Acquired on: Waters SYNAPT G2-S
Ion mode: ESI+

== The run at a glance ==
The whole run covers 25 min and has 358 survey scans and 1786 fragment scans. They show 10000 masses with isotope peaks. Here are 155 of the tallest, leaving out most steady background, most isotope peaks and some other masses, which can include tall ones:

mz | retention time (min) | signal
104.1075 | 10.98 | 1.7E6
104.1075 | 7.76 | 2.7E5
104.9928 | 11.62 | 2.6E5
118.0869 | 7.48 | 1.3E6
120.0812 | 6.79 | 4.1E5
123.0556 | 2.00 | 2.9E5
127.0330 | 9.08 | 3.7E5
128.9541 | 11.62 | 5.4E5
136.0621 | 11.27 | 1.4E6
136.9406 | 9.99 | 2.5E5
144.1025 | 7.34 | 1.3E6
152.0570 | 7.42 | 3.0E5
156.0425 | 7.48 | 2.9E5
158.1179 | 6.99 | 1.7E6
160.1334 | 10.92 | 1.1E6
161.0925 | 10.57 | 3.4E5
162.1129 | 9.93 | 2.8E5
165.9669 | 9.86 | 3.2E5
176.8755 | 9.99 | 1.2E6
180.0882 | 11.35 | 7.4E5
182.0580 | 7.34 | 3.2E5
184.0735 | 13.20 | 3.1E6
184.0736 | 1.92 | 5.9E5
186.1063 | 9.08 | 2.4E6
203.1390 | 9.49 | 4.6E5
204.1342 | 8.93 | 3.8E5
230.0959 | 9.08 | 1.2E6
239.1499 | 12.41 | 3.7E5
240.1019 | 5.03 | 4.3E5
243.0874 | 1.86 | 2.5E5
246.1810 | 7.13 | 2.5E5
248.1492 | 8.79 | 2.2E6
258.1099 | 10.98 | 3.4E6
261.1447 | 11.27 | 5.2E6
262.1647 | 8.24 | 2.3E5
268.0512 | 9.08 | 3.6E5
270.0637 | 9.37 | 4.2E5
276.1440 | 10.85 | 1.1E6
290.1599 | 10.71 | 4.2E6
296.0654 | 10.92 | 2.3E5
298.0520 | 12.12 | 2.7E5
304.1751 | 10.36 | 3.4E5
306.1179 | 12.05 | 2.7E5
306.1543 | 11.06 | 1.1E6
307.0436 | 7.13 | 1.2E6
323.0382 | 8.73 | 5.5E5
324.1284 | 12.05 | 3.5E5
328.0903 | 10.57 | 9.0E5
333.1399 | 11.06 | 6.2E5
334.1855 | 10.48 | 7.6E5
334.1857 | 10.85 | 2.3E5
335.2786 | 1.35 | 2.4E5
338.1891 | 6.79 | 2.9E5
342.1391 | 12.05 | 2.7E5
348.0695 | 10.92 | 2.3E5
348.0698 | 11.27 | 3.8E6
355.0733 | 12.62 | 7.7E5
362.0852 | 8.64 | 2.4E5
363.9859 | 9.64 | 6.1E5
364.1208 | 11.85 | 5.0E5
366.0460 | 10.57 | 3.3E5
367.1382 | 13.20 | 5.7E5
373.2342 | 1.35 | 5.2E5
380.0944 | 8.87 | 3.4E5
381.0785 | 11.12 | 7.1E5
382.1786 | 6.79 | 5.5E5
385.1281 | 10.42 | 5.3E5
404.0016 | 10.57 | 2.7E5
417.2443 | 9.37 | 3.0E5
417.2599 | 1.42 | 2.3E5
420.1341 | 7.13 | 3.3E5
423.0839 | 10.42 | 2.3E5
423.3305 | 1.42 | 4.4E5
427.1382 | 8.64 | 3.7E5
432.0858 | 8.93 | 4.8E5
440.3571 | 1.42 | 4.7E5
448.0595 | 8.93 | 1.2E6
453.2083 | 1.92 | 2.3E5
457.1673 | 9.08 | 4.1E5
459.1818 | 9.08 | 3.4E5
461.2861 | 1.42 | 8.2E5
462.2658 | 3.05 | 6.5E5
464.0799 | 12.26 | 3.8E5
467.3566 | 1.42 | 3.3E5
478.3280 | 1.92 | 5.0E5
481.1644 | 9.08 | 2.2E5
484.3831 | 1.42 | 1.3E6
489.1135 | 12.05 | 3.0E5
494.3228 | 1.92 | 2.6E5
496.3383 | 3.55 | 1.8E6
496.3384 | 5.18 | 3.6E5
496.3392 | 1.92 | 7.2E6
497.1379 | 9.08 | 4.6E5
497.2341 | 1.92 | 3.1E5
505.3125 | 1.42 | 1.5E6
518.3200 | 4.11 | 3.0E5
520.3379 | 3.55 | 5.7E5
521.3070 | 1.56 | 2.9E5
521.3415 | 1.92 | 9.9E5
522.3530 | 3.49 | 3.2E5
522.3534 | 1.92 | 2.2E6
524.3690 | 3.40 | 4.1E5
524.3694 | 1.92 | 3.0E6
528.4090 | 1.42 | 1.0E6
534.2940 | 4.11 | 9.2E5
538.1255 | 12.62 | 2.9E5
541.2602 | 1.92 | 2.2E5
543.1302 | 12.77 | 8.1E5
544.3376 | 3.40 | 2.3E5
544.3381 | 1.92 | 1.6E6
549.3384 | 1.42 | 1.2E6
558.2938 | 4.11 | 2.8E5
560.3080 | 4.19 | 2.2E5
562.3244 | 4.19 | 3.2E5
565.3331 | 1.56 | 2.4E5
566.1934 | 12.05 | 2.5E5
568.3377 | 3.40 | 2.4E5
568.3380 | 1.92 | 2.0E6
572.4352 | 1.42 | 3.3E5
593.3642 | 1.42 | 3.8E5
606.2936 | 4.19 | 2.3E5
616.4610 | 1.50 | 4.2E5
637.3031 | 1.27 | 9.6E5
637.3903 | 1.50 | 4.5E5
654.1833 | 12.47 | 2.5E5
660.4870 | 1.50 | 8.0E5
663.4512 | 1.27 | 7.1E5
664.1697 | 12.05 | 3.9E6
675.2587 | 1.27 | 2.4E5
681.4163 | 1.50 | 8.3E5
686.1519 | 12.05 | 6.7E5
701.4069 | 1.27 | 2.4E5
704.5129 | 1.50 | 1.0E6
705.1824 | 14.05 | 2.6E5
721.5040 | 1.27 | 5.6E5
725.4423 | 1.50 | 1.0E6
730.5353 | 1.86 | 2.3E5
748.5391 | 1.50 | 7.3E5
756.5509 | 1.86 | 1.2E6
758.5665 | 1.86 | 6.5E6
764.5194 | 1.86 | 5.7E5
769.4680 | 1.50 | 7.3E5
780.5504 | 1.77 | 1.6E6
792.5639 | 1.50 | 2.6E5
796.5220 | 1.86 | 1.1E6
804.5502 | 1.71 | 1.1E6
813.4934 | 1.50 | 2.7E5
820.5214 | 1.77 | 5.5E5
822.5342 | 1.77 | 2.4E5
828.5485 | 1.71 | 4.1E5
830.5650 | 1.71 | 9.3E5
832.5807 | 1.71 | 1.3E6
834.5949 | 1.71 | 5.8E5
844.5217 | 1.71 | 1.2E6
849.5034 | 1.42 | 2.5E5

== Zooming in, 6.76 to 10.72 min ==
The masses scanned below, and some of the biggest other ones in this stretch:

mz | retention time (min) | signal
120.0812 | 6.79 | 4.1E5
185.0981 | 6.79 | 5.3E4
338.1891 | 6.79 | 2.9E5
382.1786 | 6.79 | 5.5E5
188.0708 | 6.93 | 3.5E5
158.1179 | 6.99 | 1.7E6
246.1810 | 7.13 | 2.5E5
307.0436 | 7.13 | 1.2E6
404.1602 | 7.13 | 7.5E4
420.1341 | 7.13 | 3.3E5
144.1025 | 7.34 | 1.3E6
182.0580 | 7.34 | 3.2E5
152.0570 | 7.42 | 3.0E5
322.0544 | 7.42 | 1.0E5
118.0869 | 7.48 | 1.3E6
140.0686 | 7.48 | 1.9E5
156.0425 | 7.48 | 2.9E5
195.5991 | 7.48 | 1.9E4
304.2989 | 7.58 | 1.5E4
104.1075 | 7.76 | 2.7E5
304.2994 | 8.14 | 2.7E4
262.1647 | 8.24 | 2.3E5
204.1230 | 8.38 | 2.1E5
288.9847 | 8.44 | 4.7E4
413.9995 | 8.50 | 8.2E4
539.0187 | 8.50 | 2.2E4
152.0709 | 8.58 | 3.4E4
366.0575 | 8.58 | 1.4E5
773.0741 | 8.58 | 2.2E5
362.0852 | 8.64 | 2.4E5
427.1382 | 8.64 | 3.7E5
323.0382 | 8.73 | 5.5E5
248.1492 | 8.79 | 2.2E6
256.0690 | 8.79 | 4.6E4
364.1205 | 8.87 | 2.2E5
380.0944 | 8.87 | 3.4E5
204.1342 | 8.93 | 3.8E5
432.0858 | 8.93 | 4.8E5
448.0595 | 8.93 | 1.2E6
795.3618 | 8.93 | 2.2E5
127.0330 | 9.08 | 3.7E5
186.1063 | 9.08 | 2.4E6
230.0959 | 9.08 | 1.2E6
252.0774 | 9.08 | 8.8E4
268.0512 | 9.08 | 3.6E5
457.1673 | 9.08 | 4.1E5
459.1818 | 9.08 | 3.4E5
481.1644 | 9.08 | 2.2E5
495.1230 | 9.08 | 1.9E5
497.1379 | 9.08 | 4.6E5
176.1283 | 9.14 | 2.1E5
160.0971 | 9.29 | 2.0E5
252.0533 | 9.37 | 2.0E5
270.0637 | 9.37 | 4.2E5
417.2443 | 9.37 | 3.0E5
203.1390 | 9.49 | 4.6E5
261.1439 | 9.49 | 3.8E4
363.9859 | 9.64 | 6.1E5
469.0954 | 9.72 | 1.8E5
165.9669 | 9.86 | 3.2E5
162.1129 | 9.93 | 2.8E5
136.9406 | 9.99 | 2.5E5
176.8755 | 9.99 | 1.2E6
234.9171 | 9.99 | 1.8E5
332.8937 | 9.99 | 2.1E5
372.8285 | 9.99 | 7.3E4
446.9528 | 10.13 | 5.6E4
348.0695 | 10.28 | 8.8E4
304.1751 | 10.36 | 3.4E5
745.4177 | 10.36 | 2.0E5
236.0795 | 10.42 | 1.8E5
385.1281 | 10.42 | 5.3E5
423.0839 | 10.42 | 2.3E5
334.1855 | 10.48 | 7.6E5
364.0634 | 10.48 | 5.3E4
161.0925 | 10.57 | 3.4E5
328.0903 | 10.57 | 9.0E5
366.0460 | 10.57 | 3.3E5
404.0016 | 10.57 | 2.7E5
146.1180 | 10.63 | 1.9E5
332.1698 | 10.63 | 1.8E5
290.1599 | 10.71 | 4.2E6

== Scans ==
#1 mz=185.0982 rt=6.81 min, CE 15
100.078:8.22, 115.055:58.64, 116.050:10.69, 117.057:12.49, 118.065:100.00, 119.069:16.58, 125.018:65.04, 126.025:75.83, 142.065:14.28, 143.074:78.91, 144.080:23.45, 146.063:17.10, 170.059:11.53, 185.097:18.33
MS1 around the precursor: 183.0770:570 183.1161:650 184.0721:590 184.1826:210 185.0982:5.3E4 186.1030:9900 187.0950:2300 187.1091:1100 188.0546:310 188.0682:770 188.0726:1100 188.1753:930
Losses from the precursor: C3H9N to 126.025. Small ions: 115.055 C9H7+.

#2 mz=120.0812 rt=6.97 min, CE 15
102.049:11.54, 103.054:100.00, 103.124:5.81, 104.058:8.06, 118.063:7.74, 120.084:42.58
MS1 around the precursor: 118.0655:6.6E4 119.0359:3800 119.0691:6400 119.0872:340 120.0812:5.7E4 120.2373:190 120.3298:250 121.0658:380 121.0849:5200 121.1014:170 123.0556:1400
Losses from the precursor: NH3 to 103.054. Small ions: 103.054 C8H7+.

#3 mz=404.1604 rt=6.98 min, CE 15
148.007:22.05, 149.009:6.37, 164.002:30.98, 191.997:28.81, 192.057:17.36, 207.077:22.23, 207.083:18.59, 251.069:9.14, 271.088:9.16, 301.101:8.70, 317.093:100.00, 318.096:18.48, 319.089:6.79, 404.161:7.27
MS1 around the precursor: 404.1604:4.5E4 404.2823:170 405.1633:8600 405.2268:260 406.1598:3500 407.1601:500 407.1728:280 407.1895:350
Tentative formulas, best first: C18H27N3NaO4S+, score 0.24.

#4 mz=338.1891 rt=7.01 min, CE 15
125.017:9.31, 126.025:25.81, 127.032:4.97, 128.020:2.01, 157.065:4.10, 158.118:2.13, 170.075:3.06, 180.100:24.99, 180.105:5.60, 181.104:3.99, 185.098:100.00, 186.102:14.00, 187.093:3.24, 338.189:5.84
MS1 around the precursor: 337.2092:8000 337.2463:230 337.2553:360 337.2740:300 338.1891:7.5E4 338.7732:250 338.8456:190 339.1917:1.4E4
Tentative formulas, best first: C17H28N3O2S+, score 0.48.

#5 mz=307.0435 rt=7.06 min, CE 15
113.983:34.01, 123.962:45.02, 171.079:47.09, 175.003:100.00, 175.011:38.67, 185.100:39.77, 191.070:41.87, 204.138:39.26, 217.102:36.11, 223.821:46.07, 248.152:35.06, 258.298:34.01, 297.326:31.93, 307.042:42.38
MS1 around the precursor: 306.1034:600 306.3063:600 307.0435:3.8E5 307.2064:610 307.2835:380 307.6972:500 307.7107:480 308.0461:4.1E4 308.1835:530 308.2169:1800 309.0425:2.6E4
Losses from the precursor: C5H8O4 to 175.003.

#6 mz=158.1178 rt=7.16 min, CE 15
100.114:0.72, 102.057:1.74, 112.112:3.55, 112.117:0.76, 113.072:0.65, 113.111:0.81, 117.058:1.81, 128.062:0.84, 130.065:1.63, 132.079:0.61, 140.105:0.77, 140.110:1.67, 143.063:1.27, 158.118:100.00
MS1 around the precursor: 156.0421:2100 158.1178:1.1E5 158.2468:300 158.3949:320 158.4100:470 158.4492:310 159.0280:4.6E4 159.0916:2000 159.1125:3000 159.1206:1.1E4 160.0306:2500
Best ion formula, uncertain: C8H16NO2+. This scan alone may not settle the call.

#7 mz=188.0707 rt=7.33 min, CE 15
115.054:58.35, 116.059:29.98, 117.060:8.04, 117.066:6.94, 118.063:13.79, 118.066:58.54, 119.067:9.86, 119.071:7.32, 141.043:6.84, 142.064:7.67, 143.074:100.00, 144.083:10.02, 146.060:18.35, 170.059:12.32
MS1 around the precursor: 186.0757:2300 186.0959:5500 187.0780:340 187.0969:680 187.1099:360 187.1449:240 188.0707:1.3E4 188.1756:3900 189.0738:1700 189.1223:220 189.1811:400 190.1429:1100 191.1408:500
Ion formula C11H10NO2+; adduct and structure open.
Peaks:
115.054: C9H7+ (C2H3NO2 lost)
118.066: C8H8N+ (C3H2O2 lost)
143.074: C10H9N+•
146.060: C9H8NO+ (C2H2O lost)

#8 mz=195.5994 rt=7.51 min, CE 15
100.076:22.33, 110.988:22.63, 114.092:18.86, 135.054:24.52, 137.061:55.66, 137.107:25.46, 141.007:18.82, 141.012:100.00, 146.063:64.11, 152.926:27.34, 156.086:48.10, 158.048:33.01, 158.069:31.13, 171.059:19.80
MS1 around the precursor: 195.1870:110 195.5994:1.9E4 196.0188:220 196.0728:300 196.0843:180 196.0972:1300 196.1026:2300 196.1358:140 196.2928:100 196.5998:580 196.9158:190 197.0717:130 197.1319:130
No annotation.

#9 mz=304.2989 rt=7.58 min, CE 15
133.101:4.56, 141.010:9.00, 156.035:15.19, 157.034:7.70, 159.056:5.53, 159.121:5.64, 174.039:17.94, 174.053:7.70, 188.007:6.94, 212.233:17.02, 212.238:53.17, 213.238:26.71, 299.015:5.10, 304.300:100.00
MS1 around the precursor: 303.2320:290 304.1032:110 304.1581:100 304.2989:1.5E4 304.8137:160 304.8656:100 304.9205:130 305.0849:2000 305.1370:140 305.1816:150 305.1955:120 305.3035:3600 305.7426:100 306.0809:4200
Best ion formula, uncertain: C21H38N+.

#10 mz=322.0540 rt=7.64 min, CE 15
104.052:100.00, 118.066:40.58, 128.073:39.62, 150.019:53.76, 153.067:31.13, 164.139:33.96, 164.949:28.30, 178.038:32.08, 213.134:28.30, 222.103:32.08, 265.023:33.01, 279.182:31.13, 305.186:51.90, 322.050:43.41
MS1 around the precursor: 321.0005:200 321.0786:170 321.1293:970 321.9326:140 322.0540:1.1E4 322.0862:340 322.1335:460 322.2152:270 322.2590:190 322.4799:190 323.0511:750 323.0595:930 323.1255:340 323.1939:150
Small ions: 118.066 C8H8N+.

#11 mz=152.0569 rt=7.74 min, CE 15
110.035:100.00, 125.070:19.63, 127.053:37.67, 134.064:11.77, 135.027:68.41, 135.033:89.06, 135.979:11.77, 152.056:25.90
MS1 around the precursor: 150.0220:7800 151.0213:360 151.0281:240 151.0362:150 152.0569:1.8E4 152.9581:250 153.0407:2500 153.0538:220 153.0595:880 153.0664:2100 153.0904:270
Ion formula C5H6N5O+; adduct and structure open. This scan alone may not settle the call.

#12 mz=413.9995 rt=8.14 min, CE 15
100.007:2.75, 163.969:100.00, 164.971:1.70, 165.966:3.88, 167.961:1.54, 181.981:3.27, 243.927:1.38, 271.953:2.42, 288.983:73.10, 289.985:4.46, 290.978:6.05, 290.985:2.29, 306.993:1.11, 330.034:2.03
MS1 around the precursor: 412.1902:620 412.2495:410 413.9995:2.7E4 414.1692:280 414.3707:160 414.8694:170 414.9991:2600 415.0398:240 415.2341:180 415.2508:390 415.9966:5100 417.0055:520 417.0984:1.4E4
Reads as inorganic or metal-containing ion.

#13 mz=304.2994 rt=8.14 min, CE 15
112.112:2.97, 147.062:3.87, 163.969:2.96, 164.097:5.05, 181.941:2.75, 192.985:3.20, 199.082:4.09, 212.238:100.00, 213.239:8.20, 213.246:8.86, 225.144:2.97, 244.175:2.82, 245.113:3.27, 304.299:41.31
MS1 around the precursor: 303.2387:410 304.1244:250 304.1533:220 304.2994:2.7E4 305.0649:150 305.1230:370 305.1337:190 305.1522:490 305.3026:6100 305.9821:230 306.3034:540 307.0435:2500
Tentatively Benzododecinium, CCCCCCCCCCCC[N+](C)(C)Cc1ccccc1 or a related isomer (C21H38N, [M]+). Likely class: Benzene and substituted derivatives.
Peaks:
212.238: C14H30N+ (C7H8 lost)
304.299: C21H38N+ precursor

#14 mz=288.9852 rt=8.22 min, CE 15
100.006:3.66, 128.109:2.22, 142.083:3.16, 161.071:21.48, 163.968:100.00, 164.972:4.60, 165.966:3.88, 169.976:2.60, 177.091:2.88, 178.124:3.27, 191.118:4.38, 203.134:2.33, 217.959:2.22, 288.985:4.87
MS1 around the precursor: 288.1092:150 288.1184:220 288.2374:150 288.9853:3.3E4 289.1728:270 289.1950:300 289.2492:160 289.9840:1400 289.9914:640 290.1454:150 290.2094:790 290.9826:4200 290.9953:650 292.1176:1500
Tentative formulas, best first: C10H10ClN2O2S2+, score 0.24.

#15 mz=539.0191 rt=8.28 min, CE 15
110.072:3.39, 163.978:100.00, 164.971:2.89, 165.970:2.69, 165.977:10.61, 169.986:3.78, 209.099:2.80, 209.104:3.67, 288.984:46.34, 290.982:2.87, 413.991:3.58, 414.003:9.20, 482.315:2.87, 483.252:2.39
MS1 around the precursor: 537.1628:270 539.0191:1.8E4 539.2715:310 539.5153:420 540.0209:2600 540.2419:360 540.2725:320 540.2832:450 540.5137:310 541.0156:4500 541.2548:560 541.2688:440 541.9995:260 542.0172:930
Reads as inorganic or metal-containing ion.

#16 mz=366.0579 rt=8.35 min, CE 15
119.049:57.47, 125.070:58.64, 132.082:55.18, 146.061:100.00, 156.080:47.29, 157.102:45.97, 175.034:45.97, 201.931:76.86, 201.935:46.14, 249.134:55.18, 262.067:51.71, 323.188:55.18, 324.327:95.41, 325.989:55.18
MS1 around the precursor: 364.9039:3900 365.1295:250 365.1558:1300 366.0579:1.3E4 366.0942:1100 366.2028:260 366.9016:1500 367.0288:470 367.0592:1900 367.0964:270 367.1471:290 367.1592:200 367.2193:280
Small ions: 157.102 C12H13+, 132.082 C9H10N+.

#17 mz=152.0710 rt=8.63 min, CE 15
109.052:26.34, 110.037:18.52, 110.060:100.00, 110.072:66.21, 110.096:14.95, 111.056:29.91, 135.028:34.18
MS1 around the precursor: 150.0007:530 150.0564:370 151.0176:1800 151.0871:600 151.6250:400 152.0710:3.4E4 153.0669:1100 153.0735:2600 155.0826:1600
Ion formula C8H10NO2+; adduct and structure open. This scan alone may not settle the call.
Ranked candidates for C8H9NO2 [M+H]+:
Acetaminophen, CC(=O)Nc1ccc(O)cc1, p=16%
something else, p=84%
Peaks:
109.052: C6H7NO+•
110.037: C6H6O2+•
110.060: C6H8NO+ (C2H2O lost)

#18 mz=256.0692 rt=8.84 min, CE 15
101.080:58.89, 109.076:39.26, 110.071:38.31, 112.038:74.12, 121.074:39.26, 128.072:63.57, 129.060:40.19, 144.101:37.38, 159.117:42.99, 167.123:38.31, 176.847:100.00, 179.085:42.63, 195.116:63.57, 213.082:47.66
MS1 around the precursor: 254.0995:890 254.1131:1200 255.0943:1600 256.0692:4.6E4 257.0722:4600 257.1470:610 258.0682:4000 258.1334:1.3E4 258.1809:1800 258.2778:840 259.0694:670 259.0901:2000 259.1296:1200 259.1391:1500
Small ions: 110.071 C5H8N3+, 109.076 C6H9N2+. Often a marker: 110.071 (histidine immonium); isomers are possible.

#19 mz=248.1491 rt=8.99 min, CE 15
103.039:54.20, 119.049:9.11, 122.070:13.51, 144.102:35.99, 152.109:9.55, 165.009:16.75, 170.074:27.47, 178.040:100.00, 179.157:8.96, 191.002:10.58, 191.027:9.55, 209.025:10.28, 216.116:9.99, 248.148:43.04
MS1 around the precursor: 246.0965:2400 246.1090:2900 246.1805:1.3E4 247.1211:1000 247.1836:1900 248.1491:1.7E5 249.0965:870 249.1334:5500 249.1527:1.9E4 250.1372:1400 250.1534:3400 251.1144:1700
Best ion formula, uncertain: C11H22NO5+. This scan alone may not settle the call. Much of the strong signal is not assigned to this ion.

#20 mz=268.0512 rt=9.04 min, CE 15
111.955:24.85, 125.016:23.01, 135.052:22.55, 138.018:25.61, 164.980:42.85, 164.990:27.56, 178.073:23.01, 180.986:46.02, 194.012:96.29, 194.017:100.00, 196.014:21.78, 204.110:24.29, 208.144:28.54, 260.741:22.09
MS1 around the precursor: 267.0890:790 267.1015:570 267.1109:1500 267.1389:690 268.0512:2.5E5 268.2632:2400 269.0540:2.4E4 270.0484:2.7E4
Best ion formula, uncertain: C9H15KN3O2S+. Another ion of the same compound would help confirm this.

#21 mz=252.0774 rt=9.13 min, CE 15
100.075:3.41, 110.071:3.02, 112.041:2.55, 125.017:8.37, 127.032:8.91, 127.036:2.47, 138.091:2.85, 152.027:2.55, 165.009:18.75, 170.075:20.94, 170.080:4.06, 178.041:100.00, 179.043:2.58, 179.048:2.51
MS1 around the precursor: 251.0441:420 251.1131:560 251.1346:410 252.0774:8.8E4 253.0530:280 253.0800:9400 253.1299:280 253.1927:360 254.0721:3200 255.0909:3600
Elutes with scan 20, and the two masses fit one molecule, C9H15N3O2S, as [M+K]+ there and [M+Na]+ here. [M+Na]+ of C9H15N3O2S; best candidate, uncertain: Ergothioneine, C[N+](C)(C)C(Cc1cnc([S-])[nH]1)C(=O)O. Another ion of the same compound would help confirm this.
Peaks:
125.017: C5H5N2S+
127.032: C5H7N2S+
165.009: C5H6N2NaOS+ (C4H9NO lost)
170.075: C7H12N3S+ (C2H3NaO2 lost)
178.041: C6H9N3NaS+ (C3H6O2 lost)

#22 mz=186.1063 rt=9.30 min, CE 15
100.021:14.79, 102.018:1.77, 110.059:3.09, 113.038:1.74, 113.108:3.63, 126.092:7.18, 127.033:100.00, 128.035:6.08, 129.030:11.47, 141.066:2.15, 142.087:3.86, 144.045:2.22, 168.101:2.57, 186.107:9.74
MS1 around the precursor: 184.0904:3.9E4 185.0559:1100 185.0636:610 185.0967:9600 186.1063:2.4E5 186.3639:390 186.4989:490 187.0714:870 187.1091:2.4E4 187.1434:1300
Losses from the precursor: C3H9N to 127.033.

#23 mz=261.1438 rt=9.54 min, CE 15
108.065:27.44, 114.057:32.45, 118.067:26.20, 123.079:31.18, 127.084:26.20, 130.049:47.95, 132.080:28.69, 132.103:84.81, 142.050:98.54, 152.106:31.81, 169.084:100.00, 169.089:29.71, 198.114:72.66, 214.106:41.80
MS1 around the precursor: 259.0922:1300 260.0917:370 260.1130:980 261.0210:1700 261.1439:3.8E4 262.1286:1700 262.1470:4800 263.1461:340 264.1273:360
Best ion formula, uncertain: C11H21N2O5+. The call may need more than this one scan.

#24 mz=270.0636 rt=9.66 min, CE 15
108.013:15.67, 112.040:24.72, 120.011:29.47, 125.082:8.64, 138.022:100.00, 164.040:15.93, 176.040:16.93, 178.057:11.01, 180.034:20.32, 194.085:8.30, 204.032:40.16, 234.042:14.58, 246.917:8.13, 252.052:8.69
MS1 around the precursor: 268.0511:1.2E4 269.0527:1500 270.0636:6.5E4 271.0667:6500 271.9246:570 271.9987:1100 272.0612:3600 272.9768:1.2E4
Losses from the precursor: C5H8O4 to 138.022, C6H10O5 to 108.013. Small ions: 125.082 C5H9N4+, 112.040 C5H6NO2+.

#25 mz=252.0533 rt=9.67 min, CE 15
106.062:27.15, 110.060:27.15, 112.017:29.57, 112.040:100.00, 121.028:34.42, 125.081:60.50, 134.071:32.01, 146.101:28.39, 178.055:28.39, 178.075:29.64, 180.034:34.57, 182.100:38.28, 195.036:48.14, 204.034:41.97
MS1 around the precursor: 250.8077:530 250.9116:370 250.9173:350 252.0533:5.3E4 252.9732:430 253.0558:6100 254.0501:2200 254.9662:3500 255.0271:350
Best ion formula, uncertain: C8H14NO6S+. Another ion of the same compound would help confirm this. Much of the strong signal is not assigned to this ion.

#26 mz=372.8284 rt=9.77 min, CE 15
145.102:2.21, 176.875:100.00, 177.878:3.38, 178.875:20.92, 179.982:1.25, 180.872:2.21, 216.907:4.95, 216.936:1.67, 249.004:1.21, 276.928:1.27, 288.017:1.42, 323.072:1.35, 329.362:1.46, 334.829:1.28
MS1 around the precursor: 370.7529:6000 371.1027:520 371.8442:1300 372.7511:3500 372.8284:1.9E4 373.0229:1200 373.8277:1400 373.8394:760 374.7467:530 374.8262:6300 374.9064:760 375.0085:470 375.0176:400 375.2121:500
Reads as inorganic or metal-containing ion.

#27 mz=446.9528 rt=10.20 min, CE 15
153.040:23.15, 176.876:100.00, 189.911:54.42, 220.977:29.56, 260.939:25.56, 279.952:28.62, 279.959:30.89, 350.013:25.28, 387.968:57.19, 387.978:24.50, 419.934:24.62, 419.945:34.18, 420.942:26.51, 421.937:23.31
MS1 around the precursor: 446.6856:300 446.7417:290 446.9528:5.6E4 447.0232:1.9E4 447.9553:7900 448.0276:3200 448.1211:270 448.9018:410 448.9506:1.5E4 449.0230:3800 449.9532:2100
Losses from the precursor: HCN to 419.945.

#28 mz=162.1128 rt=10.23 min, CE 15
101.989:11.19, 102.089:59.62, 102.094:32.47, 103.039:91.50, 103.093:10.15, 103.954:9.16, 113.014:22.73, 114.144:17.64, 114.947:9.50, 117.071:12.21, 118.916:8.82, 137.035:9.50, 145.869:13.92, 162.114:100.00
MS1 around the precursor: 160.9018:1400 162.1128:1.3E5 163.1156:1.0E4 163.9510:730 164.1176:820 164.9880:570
Ion formula C7H16NO3+; adduct and structure open. This scan alone may not settle the call.

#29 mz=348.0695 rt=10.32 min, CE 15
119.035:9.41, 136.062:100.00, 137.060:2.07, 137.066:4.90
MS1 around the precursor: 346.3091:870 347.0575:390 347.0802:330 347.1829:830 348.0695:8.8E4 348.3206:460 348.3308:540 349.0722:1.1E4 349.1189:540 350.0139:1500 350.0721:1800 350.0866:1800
[M+H]+ of C10H14N5O7P; probably adenosine 5'-monophosphate, Nc1ncnc2c1ncn2C1OC(COP(=O)(O)O)C(O)C1O or a near isomer.
Ranked candidates for C10H14N5O7P [M+H]+:
adenosine 5'-monophosphate, Nc1ncnc2c1ncn2C1OC(COP(=O)(O)O)C(O)C1O, p=30%
3'-AMP, Nc1ncnc2c1ncn2C1OC(CO)C(OP(=O)(O)O)C1O, p=5%
2'-Adenylic acid, Nc1ncnc2c1ncn2C1OC(CO)C(O)C1OP(=O)(O)O, p=4%
something else, p=61%
Peaks:
119.035: C5H3N4+
136.062: C5H6N5+

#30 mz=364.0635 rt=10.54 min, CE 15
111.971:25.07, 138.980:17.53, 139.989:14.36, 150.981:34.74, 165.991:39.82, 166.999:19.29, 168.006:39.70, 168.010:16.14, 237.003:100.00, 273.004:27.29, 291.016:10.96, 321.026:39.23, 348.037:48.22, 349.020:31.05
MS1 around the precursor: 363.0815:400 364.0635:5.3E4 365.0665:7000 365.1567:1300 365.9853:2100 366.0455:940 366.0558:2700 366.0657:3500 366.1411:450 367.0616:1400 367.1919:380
No annotation.

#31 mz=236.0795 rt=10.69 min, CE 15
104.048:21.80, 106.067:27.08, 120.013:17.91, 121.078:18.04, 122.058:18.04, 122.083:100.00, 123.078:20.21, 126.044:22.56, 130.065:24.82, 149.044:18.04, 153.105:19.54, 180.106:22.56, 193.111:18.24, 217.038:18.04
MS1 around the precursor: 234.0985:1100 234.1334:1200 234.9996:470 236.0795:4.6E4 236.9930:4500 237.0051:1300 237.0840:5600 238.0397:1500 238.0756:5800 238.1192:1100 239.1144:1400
Small ions: 130.065 C9H8N+. Often a marker: 130.065 (indole methylene); isomers are possible.

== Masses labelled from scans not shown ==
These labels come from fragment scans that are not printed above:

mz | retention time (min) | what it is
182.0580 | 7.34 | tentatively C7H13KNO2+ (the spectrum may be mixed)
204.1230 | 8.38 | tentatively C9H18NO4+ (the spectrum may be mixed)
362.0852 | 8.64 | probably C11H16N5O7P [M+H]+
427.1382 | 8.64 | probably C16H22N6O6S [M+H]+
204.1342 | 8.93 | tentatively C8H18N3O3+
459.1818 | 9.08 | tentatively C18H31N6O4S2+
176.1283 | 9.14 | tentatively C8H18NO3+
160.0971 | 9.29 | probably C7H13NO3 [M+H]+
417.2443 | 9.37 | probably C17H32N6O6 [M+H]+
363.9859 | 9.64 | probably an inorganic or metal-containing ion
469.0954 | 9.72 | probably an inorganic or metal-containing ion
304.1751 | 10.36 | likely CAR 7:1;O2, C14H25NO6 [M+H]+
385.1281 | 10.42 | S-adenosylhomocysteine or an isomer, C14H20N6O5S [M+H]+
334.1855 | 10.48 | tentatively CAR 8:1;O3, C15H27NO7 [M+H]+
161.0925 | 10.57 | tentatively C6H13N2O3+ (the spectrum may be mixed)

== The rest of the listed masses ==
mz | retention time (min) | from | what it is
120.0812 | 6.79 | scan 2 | unknown
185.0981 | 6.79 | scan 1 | unknown
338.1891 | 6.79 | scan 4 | unknown
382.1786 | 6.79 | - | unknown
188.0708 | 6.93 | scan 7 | C11H10NO2+
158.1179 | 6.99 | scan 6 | tentatively C8H16NO2+
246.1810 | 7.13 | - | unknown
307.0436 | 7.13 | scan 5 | unknown
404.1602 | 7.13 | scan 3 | unknown
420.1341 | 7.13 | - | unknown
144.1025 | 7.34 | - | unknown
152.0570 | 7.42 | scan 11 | probably C5H6N5O+
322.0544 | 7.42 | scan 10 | unknown
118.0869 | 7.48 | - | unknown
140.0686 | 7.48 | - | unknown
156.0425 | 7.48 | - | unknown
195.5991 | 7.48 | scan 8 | unknown
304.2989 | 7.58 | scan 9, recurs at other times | tentatively C21H38N+ (perhaps background, or a peak's tail)
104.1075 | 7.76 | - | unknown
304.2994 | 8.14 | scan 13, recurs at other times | tentatively Benzododecinium or an isomer, C21H38N [M]+, usually a lab contaminant (perhaps background, or a peak's tail)
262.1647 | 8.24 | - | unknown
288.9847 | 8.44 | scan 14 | unknown
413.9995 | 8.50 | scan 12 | probably an inorganic or metal-containing ion
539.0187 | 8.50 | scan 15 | probably an inorganic or metal-containing ion
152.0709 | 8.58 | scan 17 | probably C8H10NO2+
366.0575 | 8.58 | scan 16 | unknown
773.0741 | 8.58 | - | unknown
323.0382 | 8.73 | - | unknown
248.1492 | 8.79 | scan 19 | tentatively C11H22NO5+ (the spectrum may be mixed)
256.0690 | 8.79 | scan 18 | unknown
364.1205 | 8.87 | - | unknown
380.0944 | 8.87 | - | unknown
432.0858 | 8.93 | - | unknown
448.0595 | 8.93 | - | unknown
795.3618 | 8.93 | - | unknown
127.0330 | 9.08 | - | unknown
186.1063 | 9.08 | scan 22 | unknown
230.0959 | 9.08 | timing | probably [M+H]+ of the molecule that gives 252.0774 (tentatively Ergothioneine)
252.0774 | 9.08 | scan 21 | tentatively Ergothioneine, C9H15N3O2S [M+Na]+
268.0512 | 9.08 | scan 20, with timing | probably [M+K]+ of the molecule that gives 252.0774 (tentatively Ergothioneine)
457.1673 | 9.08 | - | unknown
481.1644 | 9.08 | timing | probably [2M+Na]+ of the molecule that gives 252.0774 (tentatively Ergothioneine)
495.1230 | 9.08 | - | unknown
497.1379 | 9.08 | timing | probably [M+K]+ of the molecule that gives 459.1818 (tentatively C18H30N6O4S2)
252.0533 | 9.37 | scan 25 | tentatively C8H14NO6S+ (the spectrum may be mixed)
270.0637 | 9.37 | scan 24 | unknown
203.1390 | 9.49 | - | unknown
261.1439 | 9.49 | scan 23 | tentatively C11H21N2O5+
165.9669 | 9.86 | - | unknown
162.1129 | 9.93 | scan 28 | probably C7H16NO3+
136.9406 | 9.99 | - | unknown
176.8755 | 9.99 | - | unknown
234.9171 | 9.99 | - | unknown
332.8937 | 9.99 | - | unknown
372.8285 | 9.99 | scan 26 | probably an inorganic or metal-containing ion
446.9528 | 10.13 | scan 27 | unknown
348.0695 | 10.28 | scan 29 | likely adenosine 5'-monophosphate or an isomer, C10H14N5O7P [M+H]+
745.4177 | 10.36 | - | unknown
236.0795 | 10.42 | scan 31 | unknown
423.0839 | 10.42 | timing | probably [M+K]+ of the molecule that gives 385.1281 (S-adenosylhomocysteine or an isomer)
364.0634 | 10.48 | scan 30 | unknown
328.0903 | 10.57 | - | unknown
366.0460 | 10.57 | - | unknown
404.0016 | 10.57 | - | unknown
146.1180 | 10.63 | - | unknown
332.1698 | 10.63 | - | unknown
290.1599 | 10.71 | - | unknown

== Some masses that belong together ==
- At 9.08 min, 4 masses probably come from one molecule, tentatively Ergothioneine (C9H15N3O2S): 252.0774 [M+Na]+, 230.0959 [M+H]+, 268.0512 [M+K]+ and 481.1644 [2M+Na]+.
- At 9.08 min, 2 masses probably come from one molecule, C18H30N6O4S2: 459.1818 [M+H]+ and 497.1379 [M+K]+.
- At 10.42 min, 2 masses probably come from one molecule, S-adenosylhomocysteine or an isomer (C14H20N6O5S): 385.1281 [M+H]+ and 423.0839 [M+K]+.